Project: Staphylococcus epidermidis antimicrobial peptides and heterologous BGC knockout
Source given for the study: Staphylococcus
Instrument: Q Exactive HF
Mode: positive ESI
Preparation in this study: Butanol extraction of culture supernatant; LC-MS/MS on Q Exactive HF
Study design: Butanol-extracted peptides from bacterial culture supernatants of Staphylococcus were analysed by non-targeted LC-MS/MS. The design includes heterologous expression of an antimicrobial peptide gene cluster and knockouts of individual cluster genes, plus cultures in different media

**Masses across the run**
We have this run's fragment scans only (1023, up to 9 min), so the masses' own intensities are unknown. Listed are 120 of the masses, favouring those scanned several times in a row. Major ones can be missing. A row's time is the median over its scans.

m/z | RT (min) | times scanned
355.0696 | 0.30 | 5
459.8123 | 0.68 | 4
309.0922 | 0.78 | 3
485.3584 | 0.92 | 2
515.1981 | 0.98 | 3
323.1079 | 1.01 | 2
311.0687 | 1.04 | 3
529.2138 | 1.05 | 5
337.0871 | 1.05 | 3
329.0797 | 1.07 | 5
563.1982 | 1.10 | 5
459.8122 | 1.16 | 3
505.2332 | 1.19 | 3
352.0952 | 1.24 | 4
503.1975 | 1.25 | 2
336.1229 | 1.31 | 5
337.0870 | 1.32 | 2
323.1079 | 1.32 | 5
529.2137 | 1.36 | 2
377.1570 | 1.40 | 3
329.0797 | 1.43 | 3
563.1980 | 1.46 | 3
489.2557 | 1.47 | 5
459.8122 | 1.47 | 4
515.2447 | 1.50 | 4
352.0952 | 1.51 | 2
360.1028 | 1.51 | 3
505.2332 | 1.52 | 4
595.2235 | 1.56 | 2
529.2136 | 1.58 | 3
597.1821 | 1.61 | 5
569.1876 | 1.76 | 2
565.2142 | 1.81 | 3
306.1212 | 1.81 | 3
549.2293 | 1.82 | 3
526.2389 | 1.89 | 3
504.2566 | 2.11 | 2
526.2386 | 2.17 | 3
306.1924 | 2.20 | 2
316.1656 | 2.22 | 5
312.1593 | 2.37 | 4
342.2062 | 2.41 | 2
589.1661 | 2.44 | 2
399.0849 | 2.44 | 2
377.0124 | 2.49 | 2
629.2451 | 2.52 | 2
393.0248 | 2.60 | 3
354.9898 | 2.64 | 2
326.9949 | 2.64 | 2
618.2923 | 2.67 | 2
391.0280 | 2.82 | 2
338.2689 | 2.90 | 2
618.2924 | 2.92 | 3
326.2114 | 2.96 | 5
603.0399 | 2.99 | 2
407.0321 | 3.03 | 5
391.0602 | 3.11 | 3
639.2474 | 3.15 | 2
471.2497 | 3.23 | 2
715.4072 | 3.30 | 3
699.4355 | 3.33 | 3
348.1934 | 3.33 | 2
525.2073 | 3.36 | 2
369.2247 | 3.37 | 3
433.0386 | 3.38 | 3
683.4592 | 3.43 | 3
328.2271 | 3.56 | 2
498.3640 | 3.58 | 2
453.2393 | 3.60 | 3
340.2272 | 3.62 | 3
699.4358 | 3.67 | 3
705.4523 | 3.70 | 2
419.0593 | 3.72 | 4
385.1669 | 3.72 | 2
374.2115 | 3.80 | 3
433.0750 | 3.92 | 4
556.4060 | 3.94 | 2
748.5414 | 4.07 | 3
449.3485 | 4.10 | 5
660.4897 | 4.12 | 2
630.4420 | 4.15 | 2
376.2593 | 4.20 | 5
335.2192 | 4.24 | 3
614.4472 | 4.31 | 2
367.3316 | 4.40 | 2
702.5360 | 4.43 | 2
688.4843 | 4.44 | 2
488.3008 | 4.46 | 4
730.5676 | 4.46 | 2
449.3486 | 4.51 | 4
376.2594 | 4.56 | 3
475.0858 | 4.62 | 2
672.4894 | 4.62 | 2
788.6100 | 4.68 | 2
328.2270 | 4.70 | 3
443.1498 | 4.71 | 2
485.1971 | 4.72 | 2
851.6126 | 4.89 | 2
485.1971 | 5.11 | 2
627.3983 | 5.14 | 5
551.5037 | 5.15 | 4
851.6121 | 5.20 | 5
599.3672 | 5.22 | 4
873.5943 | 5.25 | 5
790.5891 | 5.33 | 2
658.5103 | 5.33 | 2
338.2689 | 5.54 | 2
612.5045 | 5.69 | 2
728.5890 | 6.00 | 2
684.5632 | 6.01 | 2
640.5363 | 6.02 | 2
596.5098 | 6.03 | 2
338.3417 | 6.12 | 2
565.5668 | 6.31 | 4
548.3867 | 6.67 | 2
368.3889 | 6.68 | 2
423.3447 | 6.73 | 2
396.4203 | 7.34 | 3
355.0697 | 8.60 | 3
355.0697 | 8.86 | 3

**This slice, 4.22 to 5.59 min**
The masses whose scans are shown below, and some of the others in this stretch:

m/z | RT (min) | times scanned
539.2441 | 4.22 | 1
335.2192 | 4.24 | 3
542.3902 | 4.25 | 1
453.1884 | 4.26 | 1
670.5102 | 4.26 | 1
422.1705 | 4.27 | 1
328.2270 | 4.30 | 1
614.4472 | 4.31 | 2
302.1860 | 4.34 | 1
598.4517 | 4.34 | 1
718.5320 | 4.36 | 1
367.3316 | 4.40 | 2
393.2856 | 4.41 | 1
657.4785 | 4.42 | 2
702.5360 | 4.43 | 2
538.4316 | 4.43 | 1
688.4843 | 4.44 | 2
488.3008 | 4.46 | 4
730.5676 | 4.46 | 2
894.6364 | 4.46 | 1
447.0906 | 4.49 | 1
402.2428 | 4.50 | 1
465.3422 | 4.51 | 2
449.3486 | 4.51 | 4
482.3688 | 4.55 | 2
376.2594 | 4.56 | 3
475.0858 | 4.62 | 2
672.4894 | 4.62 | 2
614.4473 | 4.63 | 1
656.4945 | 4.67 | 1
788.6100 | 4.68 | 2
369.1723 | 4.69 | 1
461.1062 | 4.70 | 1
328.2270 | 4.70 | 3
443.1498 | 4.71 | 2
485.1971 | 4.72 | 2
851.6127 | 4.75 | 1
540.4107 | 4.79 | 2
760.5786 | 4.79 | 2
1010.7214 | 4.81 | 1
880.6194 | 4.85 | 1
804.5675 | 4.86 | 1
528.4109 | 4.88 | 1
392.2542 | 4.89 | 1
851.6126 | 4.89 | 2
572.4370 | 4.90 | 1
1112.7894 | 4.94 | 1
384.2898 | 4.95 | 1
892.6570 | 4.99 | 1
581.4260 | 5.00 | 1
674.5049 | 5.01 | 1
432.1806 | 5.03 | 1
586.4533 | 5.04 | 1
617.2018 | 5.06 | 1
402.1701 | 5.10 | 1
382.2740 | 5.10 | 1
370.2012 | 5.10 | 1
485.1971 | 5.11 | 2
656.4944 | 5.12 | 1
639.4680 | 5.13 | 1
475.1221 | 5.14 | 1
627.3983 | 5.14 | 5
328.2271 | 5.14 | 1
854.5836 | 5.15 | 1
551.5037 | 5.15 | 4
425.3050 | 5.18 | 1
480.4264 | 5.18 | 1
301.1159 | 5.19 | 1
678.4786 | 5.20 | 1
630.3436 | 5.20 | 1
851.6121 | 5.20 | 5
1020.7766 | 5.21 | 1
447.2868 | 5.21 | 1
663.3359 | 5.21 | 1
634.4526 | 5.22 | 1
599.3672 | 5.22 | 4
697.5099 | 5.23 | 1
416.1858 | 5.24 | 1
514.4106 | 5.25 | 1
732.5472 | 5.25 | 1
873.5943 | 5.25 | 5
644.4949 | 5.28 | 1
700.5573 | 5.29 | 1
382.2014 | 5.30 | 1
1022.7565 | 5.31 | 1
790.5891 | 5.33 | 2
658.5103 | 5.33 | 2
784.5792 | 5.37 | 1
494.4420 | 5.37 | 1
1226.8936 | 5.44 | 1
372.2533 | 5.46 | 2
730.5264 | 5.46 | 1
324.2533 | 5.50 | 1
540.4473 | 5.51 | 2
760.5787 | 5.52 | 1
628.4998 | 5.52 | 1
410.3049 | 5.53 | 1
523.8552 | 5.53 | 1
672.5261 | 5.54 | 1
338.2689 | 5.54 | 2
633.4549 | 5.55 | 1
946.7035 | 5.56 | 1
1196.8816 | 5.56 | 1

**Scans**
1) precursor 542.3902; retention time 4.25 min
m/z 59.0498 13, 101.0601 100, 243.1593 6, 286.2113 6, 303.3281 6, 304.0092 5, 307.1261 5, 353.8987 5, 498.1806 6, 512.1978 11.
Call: C26H56NO10+; most likely C26H52O10 as [M+NH4]+. No structure assigned. This scan alone may not settle the call. Estimated probability 0.78.
Ranked candidates for C26H52O10 [M+NH4]+: 0.11 CC(=O)OCC(C)OCC(C)OCC(C)OCC(C)OCC(C)OCC(C)OCC(C)OCC(C)O (in silico) | 0.06 CC(=O)OCCCOCCCOCCCOCCCOCCCOCCCOCCCOCCCO | 0.83 none of these
Peak assignments: 59.0498 C3H7O+ | 101.0601 C5H9O2+ | 243.1593 C13H23O4+

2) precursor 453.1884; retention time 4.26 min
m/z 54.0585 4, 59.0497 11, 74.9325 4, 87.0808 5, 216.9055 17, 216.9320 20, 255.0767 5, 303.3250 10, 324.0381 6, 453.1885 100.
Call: Small ions: 87.0808 C5H11O+, 59.0497 C3H7O+. No formula scored well. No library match.

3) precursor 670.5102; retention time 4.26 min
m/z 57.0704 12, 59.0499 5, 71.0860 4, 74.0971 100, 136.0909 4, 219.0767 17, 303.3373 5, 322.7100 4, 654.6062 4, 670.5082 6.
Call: Small ions: 74.0971 C4H12N+, 57.0704 C4H9+. No formula scored well. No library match.

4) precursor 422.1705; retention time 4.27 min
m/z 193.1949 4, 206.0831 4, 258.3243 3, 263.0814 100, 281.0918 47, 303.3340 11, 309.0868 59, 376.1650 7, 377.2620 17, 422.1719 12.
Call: C23H24N3O5+; most likely C23H23N3O5 as [M+H]+. No structure assigned.

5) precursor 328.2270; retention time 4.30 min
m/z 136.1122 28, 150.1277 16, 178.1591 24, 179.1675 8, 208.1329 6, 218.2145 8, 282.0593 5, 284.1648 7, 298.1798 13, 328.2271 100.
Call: C21H30NO2+; most likely C21H29NO2 as [M+H]+. No structure assigned. Estimated probability 0.91.
Peak assignments: 136.1122 C9H14N+ | 150.1277 C10H16N+ | 178.1591 C12H20N+ | 208.1329 C12H18NO2+ | 284.1648 C18H22NO2+ | 328.2271 C21H30NO2+ (precursor)

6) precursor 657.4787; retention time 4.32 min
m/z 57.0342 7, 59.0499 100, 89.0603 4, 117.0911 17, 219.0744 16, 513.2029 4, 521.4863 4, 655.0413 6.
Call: [M+H]+ of C33H68O12: PPG (11), CC(O)COC(C)COC(C)COC(C)COC(C)COC(C)COC(C)COC(C)COC(C)COC(C)COC(C)CO. Estimated probability 0.94.
Ranked candidates for C33H68O12 [M+H]+: 0.94 PPG (11), CC(O)COC(C)COC(C)COC(C)COC(C)COC(C)COC(C)COC(C)COC(C)COC(C)COC(C)CO | 0.06 none of these
Peak assignments: 57.0342 C3H5O+ | 59.0499 C3H7O+ | 117.0911 C6H13O2+

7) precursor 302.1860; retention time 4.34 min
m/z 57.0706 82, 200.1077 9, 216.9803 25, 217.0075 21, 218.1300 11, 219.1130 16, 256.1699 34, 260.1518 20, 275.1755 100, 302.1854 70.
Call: Losses from the precursor: HCN to 275.1755. No formula scored well. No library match.

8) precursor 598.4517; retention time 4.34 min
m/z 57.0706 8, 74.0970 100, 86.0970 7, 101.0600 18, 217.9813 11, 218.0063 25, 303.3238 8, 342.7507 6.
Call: Tentative composition C30H64NO10+. This spectrum alone may not be enough to confirm it. Estimated probability 0.75.
Peak assignments: 57.0706 C4H9+ | 101.0600 C5H9O2+

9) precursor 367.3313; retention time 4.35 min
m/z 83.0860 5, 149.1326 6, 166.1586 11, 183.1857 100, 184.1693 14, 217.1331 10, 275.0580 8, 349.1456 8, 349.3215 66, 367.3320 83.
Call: Ion formula C22H43N2O2+; adduct and structure open. Estimated probability 0.98.
Peak assignments: 83.0860 C6H11+ | 149.1326 C11H17+ | 166.1586 C11H20N+ | 183.1857 C11H23N2+ | 184.1693 C11H22NO+ | 349.3215 C22H41N2O+ | 367.3320 C22H43N2O2+ (precursor)

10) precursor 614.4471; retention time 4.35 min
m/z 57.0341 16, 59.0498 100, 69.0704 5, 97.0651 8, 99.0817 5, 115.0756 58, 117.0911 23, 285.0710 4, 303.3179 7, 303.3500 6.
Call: C30H64NO11+; most likely C30H60O11 as [M+NH4]+. No structure assigned. Estimated probability 0.94.
Ranked candidates for C30H60O11 [M+NH4]+: 0.16 CC(O)COC(C)COC(C)COC(C)COC(C)COC(C)COC(C)COC(C)COC(C)COCC1CO1 (in silico) | 0.06 CC(CO)OCC(C)OCC(C)OCC(C)OCC(C)OCC(C)OCC(C)OCC(C)OCC(C)OCC1CO1 (in silico) | 0.78 none of these
Peak assignments: 57.0341 C3H5O+ | 59.0498 C3H7O+ | 69.0704 C5H9+ | 97.0651 C6H9O+ | 115.0756 C6H11O2+ | 117.0911 C6H13O2+

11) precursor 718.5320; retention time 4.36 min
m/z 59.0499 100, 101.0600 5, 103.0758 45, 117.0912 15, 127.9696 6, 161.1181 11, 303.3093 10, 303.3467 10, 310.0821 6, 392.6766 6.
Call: C35H76NO13+; most likely C35H72O13 as [M+NH4]+. No structure assigned. Estimated probability 0.74.
Peak assignments: 59.0499 C3H7O+ | 101.0600 C5H9O2+ | 103.0758 C5H11O2+ | 117.0912 C6H13O2+ | 161.1181 C8H17O3+

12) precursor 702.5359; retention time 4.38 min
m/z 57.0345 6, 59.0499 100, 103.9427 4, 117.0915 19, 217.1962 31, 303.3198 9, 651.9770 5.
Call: Tentative composition C35H76NO12+. Estimated probability 0.68.
Peak assignments: 57.0345 C3H5O+ | 59.0499 C3H7O+ | 117.0915 C6H13O2+ | 217.1962 C16H25+

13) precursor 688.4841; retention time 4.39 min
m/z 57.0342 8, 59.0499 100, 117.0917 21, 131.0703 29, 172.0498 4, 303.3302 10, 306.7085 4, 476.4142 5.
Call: C33H70NO13+; most likely C33H66O13 as [M+NH4]+. No structure assigned. Estimated probability 0.90.
Peak assignments: 57.0342 C3H5O+ | 59.0499 C3H7O+ | 117.0917 C6H13O2+ | 131.0703 C6H11O3+

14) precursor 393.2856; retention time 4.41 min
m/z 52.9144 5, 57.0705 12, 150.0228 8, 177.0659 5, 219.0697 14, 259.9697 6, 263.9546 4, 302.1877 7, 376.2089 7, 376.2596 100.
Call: Losses from the precursor: NH3 to 376.2596. Tentative formulas, best first: C21H37N4O3+, score 0.92. The first would be C21H36N4O3 as [M+H]+. Assuming C21H37N4O3+: peaks explained: 376.2596 C21H34N3O3+, 177.0659 C9H9N2O2+, 57.0705 C4H9+. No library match.

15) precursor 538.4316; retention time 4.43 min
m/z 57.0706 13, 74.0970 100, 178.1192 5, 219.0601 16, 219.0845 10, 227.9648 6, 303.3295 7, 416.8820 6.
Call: Small ions: 74.0970 C4H12N+. Tentative formulas, best first: C28H60NO8+, score 0.19. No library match.

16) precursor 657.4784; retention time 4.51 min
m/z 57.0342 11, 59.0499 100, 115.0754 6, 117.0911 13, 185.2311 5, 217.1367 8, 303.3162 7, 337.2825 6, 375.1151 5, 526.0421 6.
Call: [M+H]+ of C33H68O12, probably PPG (11), CC(O)COC(C)COC(C)COC(C)COC(C)COC(C)COC(C)COC(C)COC(C)COC(C)COC(C)CO. This scan alone may not settle the call. Estimated probability 0.86.
Ranked candidates for C33H68O12 [M+H]+: 0.86 PPG (11), CC(O)COC(C)COC(C)COC(C)COC(C)COC(C)COC(C)COC(C)COC(C)COC(C)COC(C)CO | 0.14 none of these
Peak assignments: 57.0342 C3H5O+ | 59.0499 C3H7O+ | 115.0754 C6H11O2+ | 117.0911 C6H13O2+

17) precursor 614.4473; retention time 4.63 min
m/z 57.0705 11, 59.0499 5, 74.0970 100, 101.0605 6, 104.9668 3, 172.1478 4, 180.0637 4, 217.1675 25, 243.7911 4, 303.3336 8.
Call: Small ions: 101.0605 C5H9O2+, 74.0970 C4H12N+. Tentative formulas, best first: C30H64NO11+, score 0.48. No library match.

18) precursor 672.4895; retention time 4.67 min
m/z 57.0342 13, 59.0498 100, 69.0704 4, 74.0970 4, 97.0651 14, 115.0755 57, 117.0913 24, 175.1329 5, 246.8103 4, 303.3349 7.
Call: C33H70NO12+; most likely C33H66O12 as [M+NH4]+. No structure assigned. Estimated probability 0.95. Likely class: Organooxygen compounds.
Ranked candidates for C33H66O12 [M+NH4]+: 0.08 CC(O)COC(C)COC(C)COC(C)COC(C)COC(C)COC(C)COC(C)COC(C)COC(C)COCC1CO1 (in silico) | 0.03 CC(CO)OCC(C)OCC(C)OCC(C)OCC(C)OCC(C)OCC(C)OCC(C)OCC(C)OCC(C)OCC1CO1 (in silico) | 0.89 none of these
Peak assignments: 57.0342 C3H5O+ | 59.0498 C3H7O+ | 97.0651 C6H9O+ | 115.0755 C6H11O2+ | 117.0913 C6H13O2+ | 175.1329 C9H19O3+

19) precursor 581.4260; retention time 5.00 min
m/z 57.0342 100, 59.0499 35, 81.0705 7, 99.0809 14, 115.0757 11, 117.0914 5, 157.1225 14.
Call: Ion formula C30H61O10+; adduct and structure open. Estimated probability 0.96.
Peak assignments: 57.0342 C3H5O+ | 59.0499 C3H7O+ | 81.0705 C6H9+ | 99.0809 C6H11O+ | 115.0757 C6H11O2+ | 117.0914 C6H13O2+ | 157.1225 C9H17O2+

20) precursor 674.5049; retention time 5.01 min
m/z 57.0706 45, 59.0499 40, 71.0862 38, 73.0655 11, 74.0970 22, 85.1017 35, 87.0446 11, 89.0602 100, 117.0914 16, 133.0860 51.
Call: Ion formula C33H72NO12+; adduct and structure open. Estimated probability 0.98.
Peak assignments: 57.0706 C4H9+ | 59.0499 C3H7O+ | 71.0862 C5H11+ | 73.0655 C4H9O+ | 85.1017 C6H13+ | 87.0446 C4H7O2+ | 89.0602 C4H9O2+ | 117.0914 C6H13O2+ | 133.0860 C6H13O3+

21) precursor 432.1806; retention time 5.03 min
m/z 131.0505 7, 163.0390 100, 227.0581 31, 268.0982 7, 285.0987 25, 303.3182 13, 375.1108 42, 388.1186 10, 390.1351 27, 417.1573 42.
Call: Losses from the precursor: C3H6 to 390.1351. Tentative formulas, best first: C26H26NO5+, score 0.84. Assuming C26H26NO5+: fragment formulas: 390.1351 C23H20NO5+, 388.1186 C23H18NO5+, 268.0982 C16H14NO3+, 163.0390 C9H7O3+. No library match.

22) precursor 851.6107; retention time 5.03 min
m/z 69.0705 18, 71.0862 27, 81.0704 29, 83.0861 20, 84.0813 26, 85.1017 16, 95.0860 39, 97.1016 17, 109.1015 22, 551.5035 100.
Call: C44H88N2O11P+; most likely C44H87N2O11P as [M+H]+. No structure assigned. Estimated probability 0.88.
Ranked candidates for C44H87N2O11P [M+H]+: 0.29 CCC(C)CCCCCCCCCCCCC(=O)OCC(COP(=O)(O)OCC(O)COC(=O)C(N)CCCCN)OC(=O)CCCCCCCCCCC(C)CC | 0.17 CCCCCCCCCCCCCCCC(=O)OCC(COP(=O)(O)OCC(O)COC(=O)C(N)CCCCN)OC(=O)CCCCCCCCCCCCCCC | 0.13 CCCCCCCCCCCCCCCCC(=O)OCC(COP(=O)(O)OCC(O)COC(=O)C(N)CCCCN)OC(=O)CCCCCCCCCCCCCC | 0.41 none of these
Peak assignments: 69.0705 C5H9+ | 71.0862 C5H11+ | 81.0704 C6H9+ | 83.0861 C6H11+ | 84.0813 C5H10N+ | 85.1017 C6H13+ | 95.0860 C7H11+ | 97.1016 C7H13+ | 109.1015 C8H13+ | 551.5035 C35H67O4+

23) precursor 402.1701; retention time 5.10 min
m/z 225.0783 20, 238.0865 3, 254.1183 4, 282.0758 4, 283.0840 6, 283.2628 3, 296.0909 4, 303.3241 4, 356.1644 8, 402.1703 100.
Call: C25H24NO4+; most likely C25H23NO4 as [M+H]+. No structure assigned. Estimated probability 0.91.
Peak assignments: 225.0783 C14H11NO2+• | 238.0865 C15H12NO2+ | 254.1183 C16H16NO2+ | 283.0840 C16H13NO4+• | 356.1644 C24H22NO2+ | 402.1703 C25H24NO4+ (precursor)

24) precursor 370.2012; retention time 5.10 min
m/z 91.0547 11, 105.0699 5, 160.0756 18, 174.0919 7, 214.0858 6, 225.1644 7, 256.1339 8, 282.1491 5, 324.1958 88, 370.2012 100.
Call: Ion formula C22H28NO4+; adduct and structure open. Estimated probability 1.00.
Peak assignments: 91.0547 C7H7+ | 105.0699 C8H9+ | 160.0756 C10H10NO+ | 174.0919 C11H12NO+ | 225.1644 C17H21+ | 256.1339 C16H18NO2+ | 282.1491 C18H20NO2+ | 324.1958 C21H26NO2+ | 370.2012 C22H28NO4+ (precursor)

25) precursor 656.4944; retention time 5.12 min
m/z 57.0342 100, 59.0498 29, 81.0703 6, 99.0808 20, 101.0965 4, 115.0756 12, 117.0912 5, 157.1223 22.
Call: C33H70NO11+; most likely C33H66O11 as [M+NH4]+. No structure assigned. Estimated probability 0.96.
Ranked candidates for C33H66O11 [M+NH4]+: 0.10 C=CCOCC(C)OCC(C)OCC(C)OCC(C)OCC(C)OCC(C)OCC(C)OCC(C)OCC(C)OCC(C)O (in silico) | 0.08 C=CCOC(C)COC(C)COC(C)COC(C)COC(C)COC(C)COC(C)COC(C)COC(C)COC(C)CO (in silico) | 0.03 CCC(C)(C)C(=O)OCC(C)OCC(C)OCC(C)OCC(C)OCC(C)OCC(C)OCC(C)OCC(C)OCC(C)O | 0.03 C=CCOCCCOCCCOCCCOCCCOCCCOCCCOCCCOCCCOCCCOCC(C)O | 0.76 none of these
Peak assignments: 57.0342 C3H5O+ | 59.0498 C3H7O+ | 81.0703 C6H9+ | 99.0808 C6H11O+ | 115.0756 C6H11O2+ | 117.0912 C6H13O2+ | 157.1223 C9H17O2+

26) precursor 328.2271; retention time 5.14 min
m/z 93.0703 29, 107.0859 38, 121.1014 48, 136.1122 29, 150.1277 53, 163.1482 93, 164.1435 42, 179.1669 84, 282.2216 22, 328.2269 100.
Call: C21H30NO2+; most likely C21H29NO2 as [M+H]+. No structure assigned. Estimated probability 0.88.
Peak assignments: 93.0703 C7H9+ | 107.0859 C8H11+ | 121.1014 C9H13+ | 136.1122 C9H14N+ | 150.1277 C10H16N+ | 163.1482 C12H19+ | 164.1435 C11H18N+ | 282.2216 C20H28N+ | 328.2269 C21H30NO2+ (precursor)

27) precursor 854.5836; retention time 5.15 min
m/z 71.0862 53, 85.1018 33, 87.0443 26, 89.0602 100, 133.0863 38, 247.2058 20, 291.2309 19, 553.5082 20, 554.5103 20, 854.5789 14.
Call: Ion formula C43H84NO15+; adduct and structure open. Estimated probability 0.93.
Peak assignments: 71.0862 C5H11+ | 85.1018 C6H13+ | 87.0443 C4H7O2+ | 89.0602 C4H9O2+ | 133.0863 C6H13O3+ | 247.2058 C17H27O+ | 854.5789 C43H84NO15+ (precursor)

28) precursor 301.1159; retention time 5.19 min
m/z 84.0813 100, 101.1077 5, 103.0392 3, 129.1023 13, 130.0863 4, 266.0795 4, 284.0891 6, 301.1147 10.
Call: C9H22N2O7P+; most likely C9H21N2O7P as [M+H]+. No structure assigned. Estimated probability 0.76.
Ranked candidates for C9H21N2O7P [M+H]+: 0.18 NCCCCC(N)C(=O)OCC(O)COP(=O)(O)O (in silico) | 0.82 none of these
Peak assignments: 84.0813 C5H10N+ | 101.1077 C5H13N2+ | 129.1023 C6H13N2O+ | 130.0863 C6H12NO2+ | 284.0891 C9H19NO7P+ | 301.1147 C9H22N2O7P+ (precursor)

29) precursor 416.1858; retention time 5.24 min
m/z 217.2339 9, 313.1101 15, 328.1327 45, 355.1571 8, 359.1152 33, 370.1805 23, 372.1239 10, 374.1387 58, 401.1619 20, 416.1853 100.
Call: C26H26NO4+; most likely C26H25NO4 as [M+H]+. No structure assigned. Estimated probability 0.84.
Peak assignments: 313.1101 C21H15NO2+• | 355.1571 C24H21NO2+• | 359.1152 C22H17NO4+• | 370.1805 C25H24NO2+ | 372.1239 C23H18NO4+ | 374.1387 C23H20NO4+ | 416.1853 C26H26NO4+ (precursor)

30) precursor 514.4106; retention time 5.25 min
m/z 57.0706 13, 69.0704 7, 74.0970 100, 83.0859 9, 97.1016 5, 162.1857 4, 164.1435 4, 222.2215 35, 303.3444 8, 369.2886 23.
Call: Small ions: 83.0859 C6H11+, 74.0970 C4H12N+, 69.0704 C5H9+. No formula scored well. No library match.

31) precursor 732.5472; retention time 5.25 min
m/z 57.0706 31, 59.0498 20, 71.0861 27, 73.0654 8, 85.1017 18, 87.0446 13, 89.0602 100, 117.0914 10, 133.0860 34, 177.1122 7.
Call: C36H78NO13+; most likely C36H74O13 as [M+NH4]+. No structure assigned. Estimated probability 0.90.
Ranked candidates for C36H74O13 [M+NH4]+: 0.46 CCCCCCCCCCCCOCCOCCOCCOCCOCCOCCOCCOCCOCCOCCOCCOCCO | 0.54 none of these
Peak assignments: 57.0706 C4H9+ | 59.0498 C3H7O+ | 71.0861 C5H11+ | 73.0654 C4H9O+ | 85.1017 C6H13+ | 87.0446 C4H7O2+ | 89.0602 C4H9O2+ | 117.0914 C6H13O2+ | 133.0860 C6H13O3+ | 177.1122 C8H17O4+

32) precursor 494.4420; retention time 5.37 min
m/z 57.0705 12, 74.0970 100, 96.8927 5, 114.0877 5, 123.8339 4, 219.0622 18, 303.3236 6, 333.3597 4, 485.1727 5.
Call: Small ions: 74.0970 C4H12N+, 57.0705 C4H9+. No formula scored well. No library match.

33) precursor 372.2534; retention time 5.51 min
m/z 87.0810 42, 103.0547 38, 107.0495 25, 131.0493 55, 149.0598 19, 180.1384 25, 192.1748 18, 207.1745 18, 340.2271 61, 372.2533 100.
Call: C23H34NO3+; most likely C23H33NO3 as [M+H]+. No structure assigned. Estimated probability 0.87. Likely class: Carboxylic acids and derivatives.
Peak assignments: 87.0810 C5H11O+ | 103.0547 C8H7+ | 107.0495 C7H7O+ | 131.0493 C9H7O+ | 149.0598 C9H9O2+ | 180.1384 C11H18NO+ | 192.1748 C13H22N+ | 207.1745 C14H23O+ | 340.2271 C22H30NO2+ | 372.2533 C23H34NO3+ (precursor)

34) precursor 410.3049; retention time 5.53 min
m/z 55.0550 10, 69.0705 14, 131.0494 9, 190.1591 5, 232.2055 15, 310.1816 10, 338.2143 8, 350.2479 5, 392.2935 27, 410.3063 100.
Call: Ion formula C27H40NO2+; adduct and structure open. Estimated probability 0.98.
Peak assignments: 55.0550 C4H7+ | 69.0705 C5H9+ | 131.0494 C9H7O+ | 190.1591 C13H20N+ | 310.1816 C20H24NO2+ | 350.2479 C24H32NO+ | 410.3063 C27H40NO2+ (precursor)

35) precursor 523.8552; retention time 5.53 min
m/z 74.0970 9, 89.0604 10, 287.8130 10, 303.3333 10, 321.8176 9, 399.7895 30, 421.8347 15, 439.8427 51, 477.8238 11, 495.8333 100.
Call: Reads as inorganic or metal-containing ion. Estimated probability 0.80.

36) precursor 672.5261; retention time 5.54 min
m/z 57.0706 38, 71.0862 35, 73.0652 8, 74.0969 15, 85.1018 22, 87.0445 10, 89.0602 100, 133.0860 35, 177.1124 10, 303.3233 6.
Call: Tentatively CCCCCCCCCCCCCCOCCOCCOCCOCCOCCOCCOCCOCCOCCOCCO or a related isomer (C34H70O11, [M+NH4]+). Estimated probability 0.59.
Peak assignments: 57.0706 C4H9+ | 71.0862 C5H11+ | 73.0652 C4H9O+ | 85.1018 C6H13+ | 87.0445 C4H7O2+ | 89.0602 C4H9O2+ | 133.0860 C6H13O3+ | 177.1124 C8H17O4+

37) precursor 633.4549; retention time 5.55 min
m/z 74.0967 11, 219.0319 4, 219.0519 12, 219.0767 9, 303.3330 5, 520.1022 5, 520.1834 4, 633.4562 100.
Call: Tentative composition C32H66NaO10+. Another ion of the same compound would help confirm this.

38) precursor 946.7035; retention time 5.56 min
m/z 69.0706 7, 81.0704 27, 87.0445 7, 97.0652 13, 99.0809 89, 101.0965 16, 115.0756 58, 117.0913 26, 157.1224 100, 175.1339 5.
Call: Tentative composition C48H100NO16+. Estimated probability 0.57.
Ranked candidates for C48H96O16 [M+NH4]+: 0.10 C=CCOCC(C)OCC(C)OCC(C)OCC(C)OCC(C)OCC(C)OCC(C)OCC(C)OCC(C)OCC(C)OCC(C)OCC(C)OCC(C)OCC(C)OCC(C)O (in silico) | 0.04 C=CCOC(C)COC(C)COC(C)COC(C)COC(C)COC(C)COC(C)COC(C)COC(C)COC(C)COC(C)COC(C)COC(C)COC(C)COC(C)CO (in silico) | 0.86 none of these
Peak assignments: 69.0706 C5H9+ | 81.0704 C6H9+ | 87.0445 C4H7O2+ | 97.0652 C6H9O+ | 99.0809 C6H11O+ | 101.0965 C6H13O+ | 115.0756 C6H11O2+ | 117.0913 C6H13O2+ | 157.1224 C9H17O2+ | 175.1339 C9H19O3+

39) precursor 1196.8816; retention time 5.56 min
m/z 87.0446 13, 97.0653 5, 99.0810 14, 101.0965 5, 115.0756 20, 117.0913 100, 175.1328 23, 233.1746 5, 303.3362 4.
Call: Tentatively CC(O)COC(C)COC(C)COC(C)COC(C)COC(C)COC(C)COC(C)COC(C)COC(C)COC(C)COC(C)COC(C)COC(C)COC(C)COC(C)COC(C)COC(C)COC(C)COC(C)CO (C60H122O21, [M+NH4]+). Estimated probability 0.66.
Ranked candidates for C60H122O21 [M+NH4]+: 0.66 CC(O)COC(C)COC(C)COC(C)COC(C)COC(C)COC(C)COC(C)COC(C)COC(C)COC(C)COC(C)COC(C)COC(C)COC(C)COC(C)COC(C)COC(C)COC(C)COC(C)CO | 0.34 none of these
Peak assignments: 87.0446 C4H7O2+ | 97.0653 C6H9O+ | 99.0810 C6H11O+ | 101.0965 C6H13O+ | 115.0756 C6H11O2+ | 117.0913 C6H13O2+ | 175.1328 C9H19O3+ | 233.1746 C12H25O4+

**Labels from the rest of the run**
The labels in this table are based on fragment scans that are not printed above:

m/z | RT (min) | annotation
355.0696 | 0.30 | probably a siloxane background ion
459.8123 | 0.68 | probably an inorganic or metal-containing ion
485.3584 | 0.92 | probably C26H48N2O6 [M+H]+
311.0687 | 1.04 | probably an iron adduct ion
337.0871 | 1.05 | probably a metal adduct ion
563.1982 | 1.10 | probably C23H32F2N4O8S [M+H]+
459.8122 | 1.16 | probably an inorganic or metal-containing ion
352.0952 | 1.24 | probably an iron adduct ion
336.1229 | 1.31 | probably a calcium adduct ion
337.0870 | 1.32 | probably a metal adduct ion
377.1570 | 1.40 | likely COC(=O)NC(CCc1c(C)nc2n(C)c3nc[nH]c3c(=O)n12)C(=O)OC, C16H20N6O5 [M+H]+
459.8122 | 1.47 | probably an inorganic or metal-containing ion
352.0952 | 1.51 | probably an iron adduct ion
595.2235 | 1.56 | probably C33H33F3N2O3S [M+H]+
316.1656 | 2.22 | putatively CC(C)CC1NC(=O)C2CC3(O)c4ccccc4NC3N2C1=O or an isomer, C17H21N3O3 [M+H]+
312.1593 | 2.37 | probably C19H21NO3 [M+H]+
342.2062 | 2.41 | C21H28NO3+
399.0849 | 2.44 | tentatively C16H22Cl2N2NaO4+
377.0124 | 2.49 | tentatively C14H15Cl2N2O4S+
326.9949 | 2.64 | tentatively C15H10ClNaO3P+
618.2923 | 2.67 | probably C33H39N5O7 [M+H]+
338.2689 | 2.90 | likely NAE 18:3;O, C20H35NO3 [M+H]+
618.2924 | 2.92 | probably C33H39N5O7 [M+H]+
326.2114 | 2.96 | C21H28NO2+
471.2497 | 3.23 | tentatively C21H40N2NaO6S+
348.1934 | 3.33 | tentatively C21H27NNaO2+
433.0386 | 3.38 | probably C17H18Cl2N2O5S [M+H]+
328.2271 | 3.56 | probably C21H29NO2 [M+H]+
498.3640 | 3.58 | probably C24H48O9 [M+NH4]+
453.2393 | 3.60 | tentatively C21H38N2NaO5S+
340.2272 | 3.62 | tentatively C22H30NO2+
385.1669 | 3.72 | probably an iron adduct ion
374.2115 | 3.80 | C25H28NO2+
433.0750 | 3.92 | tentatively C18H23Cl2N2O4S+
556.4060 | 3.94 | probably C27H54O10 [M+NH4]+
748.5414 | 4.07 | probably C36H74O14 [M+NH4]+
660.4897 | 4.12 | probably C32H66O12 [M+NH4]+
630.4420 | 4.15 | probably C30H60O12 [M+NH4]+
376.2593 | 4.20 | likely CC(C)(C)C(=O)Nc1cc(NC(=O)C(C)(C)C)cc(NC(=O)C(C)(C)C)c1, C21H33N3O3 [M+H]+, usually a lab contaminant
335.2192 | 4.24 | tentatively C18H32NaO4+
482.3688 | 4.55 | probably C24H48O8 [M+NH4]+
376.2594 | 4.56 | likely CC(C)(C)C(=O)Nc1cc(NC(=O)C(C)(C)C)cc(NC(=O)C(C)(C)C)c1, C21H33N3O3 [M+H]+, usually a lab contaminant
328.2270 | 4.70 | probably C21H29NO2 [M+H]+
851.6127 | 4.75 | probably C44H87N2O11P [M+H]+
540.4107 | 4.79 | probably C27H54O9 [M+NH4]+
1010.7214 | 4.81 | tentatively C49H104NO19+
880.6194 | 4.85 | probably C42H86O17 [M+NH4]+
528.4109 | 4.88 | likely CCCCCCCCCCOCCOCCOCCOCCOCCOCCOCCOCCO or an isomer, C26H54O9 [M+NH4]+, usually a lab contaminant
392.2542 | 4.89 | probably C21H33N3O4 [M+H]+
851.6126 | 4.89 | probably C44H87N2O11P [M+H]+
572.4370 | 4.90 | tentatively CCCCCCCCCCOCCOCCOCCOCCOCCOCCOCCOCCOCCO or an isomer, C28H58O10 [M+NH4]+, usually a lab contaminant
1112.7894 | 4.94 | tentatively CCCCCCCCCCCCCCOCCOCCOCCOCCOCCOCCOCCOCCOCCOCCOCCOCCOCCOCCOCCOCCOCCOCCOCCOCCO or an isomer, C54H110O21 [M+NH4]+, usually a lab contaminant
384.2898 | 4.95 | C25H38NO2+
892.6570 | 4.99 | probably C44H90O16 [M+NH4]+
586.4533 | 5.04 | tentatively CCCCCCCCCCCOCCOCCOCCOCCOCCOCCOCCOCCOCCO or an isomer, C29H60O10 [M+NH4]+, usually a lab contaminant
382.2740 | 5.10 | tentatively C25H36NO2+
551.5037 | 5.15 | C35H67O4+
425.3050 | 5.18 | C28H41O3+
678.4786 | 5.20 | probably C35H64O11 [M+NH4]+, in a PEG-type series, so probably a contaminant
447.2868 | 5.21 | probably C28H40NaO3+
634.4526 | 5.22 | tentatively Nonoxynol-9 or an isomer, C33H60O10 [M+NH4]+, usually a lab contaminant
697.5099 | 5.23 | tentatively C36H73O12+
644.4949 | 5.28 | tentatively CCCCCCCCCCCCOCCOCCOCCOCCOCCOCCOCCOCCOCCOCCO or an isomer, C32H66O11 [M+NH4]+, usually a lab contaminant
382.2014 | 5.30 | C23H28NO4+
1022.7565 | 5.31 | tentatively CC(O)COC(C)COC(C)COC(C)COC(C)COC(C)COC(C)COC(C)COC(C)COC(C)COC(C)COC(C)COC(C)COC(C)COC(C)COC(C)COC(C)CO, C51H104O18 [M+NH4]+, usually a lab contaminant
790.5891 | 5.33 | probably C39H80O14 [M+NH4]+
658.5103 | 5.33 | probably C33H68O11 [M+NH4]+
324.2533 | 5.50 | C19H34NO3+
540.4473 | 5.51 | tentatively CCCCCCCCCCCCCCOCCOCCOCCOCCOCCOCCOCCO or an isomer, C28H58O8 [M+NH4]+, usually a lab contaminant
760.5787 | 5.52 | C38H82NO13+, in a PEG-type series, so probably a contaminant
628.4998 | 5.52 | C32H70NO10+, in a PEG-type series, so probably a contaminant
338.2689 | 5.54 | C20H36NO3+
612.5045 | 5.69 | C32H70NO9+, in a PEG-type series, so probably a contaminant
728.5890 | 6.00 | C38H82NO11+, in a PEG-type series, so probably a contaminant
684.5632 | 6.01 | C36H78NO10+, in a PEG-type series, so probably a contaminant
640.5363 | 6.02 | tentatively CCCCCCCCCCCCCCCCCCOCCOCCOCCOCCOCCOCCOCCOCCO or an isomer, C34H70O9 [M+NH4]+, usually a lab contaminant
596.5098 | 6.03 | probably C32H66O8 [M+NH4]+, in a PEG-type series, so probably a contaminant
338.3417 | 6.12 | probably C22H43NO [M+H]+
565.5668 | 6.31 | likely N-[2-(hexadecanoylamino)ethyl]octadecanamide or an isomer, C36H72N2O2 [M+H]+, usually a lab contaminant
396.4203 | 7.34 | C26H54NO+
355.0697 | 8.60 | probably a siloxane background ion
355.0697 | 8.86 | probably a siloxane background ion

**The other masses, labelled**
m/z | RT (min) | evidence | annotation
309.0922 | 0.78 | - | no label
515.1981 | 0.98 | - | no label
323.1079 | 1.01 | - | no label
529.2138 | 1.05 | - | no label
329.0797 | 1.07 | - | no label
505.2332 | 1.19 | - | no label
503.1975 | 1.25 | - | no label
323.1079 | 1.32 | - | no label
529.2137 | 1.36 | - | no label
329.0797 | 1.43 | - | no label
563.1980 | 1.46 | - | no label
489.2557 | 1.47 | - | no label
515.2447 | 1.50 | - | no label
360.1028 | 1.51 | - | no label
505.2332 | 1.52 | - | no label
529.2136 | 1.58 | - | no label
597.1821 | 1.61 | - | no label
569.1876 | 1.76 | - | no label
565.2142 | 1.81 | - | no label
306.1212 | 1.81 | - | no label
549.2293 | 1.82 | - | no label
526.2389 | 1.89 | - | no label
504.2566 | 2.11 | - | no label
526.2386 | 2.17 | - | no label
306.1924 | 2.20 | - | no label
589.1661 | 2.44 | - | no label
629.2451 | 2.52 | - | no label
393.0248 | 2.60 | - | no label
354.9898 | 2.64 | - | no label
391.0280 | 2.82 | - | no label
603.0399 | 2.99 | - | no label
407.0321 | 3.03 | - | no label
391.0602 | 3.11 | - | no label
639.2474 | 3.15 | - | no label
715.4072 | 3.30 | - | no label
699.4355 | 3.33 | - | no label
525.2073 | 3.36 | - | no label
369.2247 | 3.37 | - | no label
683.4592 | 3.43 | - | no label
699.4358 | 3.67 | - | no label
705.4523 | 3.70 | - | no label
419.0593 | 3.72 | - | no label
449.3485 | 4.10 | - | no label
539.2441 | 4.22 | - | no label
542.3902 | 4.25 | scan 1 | probably C26H52O10 [M+NH4]+
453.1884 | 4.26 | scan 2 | no label
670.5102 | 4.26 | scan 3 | no label
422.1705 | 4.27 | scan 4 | probably C23H23N3O5 [M+H]+
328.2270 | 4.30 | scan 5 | probably C21H29NO2 [M+H]+
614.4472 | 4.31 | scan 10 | probably C30H60O11 [M+NH4]+
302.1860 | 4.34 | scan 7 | no label
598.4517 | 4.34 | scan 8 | tentatively C30H64NO10+
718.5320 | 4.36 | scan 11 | probably C35H72O13 [M+NH4]+
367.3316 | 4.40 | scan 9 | C22H43N2O2+
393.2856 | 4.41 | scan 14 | no label
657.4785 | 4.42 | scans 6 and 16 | PPG (11), C33H68O12 [M+H]+, usually a lab contaminant
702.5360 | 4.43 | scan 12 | tentatively C35H76NO12+
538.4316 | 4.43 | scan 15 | no label
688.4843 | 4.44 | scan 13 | probably C33H66O13 [M+NH4]+
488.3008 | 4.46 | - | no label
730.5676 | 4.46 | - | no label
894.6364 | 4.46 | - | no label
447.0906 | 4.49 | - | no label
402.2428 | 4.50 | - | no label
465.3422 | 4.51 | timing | probably [M+H]+ of the molecule that gives 482.3688 (C24H48O8)
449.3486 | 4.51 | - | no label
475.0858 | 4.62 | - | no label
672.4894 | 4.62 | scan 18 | probably C33H66O12 [M+NH4]+
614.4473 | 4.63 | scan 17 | no label
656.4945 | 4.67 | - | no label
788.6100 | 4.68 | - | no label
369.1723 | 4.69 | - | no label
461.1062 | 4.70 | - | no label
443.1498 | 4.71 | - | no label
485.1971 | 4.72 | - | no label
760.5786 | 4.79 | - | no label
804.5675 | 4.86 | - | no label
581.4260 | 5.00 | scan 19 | C30H61O10+
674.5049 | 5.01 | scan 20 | C33H72NO12+, in a PEG-type series, so probably a contaminant
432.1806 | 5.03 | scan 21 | no label
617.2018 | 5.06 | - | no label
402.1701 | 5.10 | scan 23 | probably C25H23NO4 [M+H]+
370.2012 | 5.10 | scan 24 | C22H28NO4+
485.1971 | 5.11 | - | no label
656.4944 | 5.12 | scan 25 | probably C33H66O11 [M+NH4]+
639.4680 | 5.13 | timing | probably [M+H]+ of the molecule that gives 656.4944 (C33H66O11)
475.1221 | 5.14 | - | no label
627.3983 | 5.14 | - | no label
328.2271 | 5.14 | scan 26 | probably C21H29NO2 [M+H]+
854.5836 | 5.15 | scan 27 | C43H84NO15+, in a PEG-type series, so probably a contaminant
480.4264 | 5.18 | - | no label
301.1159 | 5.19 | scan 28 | probably C9H21N2O7P [M+H]+
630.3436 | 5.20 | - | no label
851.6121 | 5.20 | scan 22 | probably C44H87N2O11P [M+H]+
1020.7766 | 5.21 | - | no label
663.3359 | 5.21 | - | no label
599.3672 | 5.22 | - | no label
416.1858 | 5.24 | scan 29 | probably C26H25NO4 [M+H]+
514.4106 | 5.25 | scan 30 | no label
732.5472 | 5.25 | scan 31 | probably C36H74O13 [M+NH4]+
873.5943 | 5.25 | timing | probably [M+Na]+ of the molecule that gives 851.6121 (C44H87N2O11P)
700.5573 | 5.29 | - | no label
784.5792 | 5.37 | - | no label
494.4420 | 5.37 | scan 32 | no label
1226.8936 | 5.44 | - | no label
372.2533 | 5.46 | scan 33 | probably C23H33NO3 [M+H]+
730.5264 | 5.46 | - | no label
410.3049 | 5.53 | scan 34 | C27H40NO2+
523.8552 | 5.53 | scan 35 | probably an inorganic or metal-containing ion
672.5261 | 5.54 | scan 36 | tentatively CCCCCCCCCCCCCCOCCOCCOCCOCCOCCOCCOCCOCCOCCOCCO or an isomer, C34H70O11 [M+NH4]+, usually a lab contaminant
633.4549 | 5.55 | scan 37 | tentatively C32H66NaO10+
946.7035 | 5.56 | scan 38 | tentatively C48H100NO16+
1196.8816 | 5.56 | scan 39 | tentatively CC(O)COC(C)COC(C)COC(C)COC(C)COC(C)COC(C)COC(C)COC(C)COC(C)COC(C)COC(C)COC(C)COC(C)COC(C)COC(C)COC(C)COC(C)COC(C)COC(C)CO, C60H122O21 [M+NH4]+, usually a lab contaminant
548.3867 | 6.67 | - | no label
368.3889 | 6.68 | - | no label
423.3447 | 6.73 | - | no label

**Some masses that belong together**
- At 4.55 min, 2 masses probably come from one molecule, C24H48O8: 482.3688 [M+NH4]+ and 465.3422 [M+H]+.
- At 5.12 min, 2 masses probably come from one molecule, C33H66O11: 656.4944 [M+NH4]+ and 639.4680 [M+H]+.
- At 5.20 min, 2 masses probably come from one molecule, C44H87N2O11P: 851.6121 [M+H]+ and 873.5943 [M+Na]+.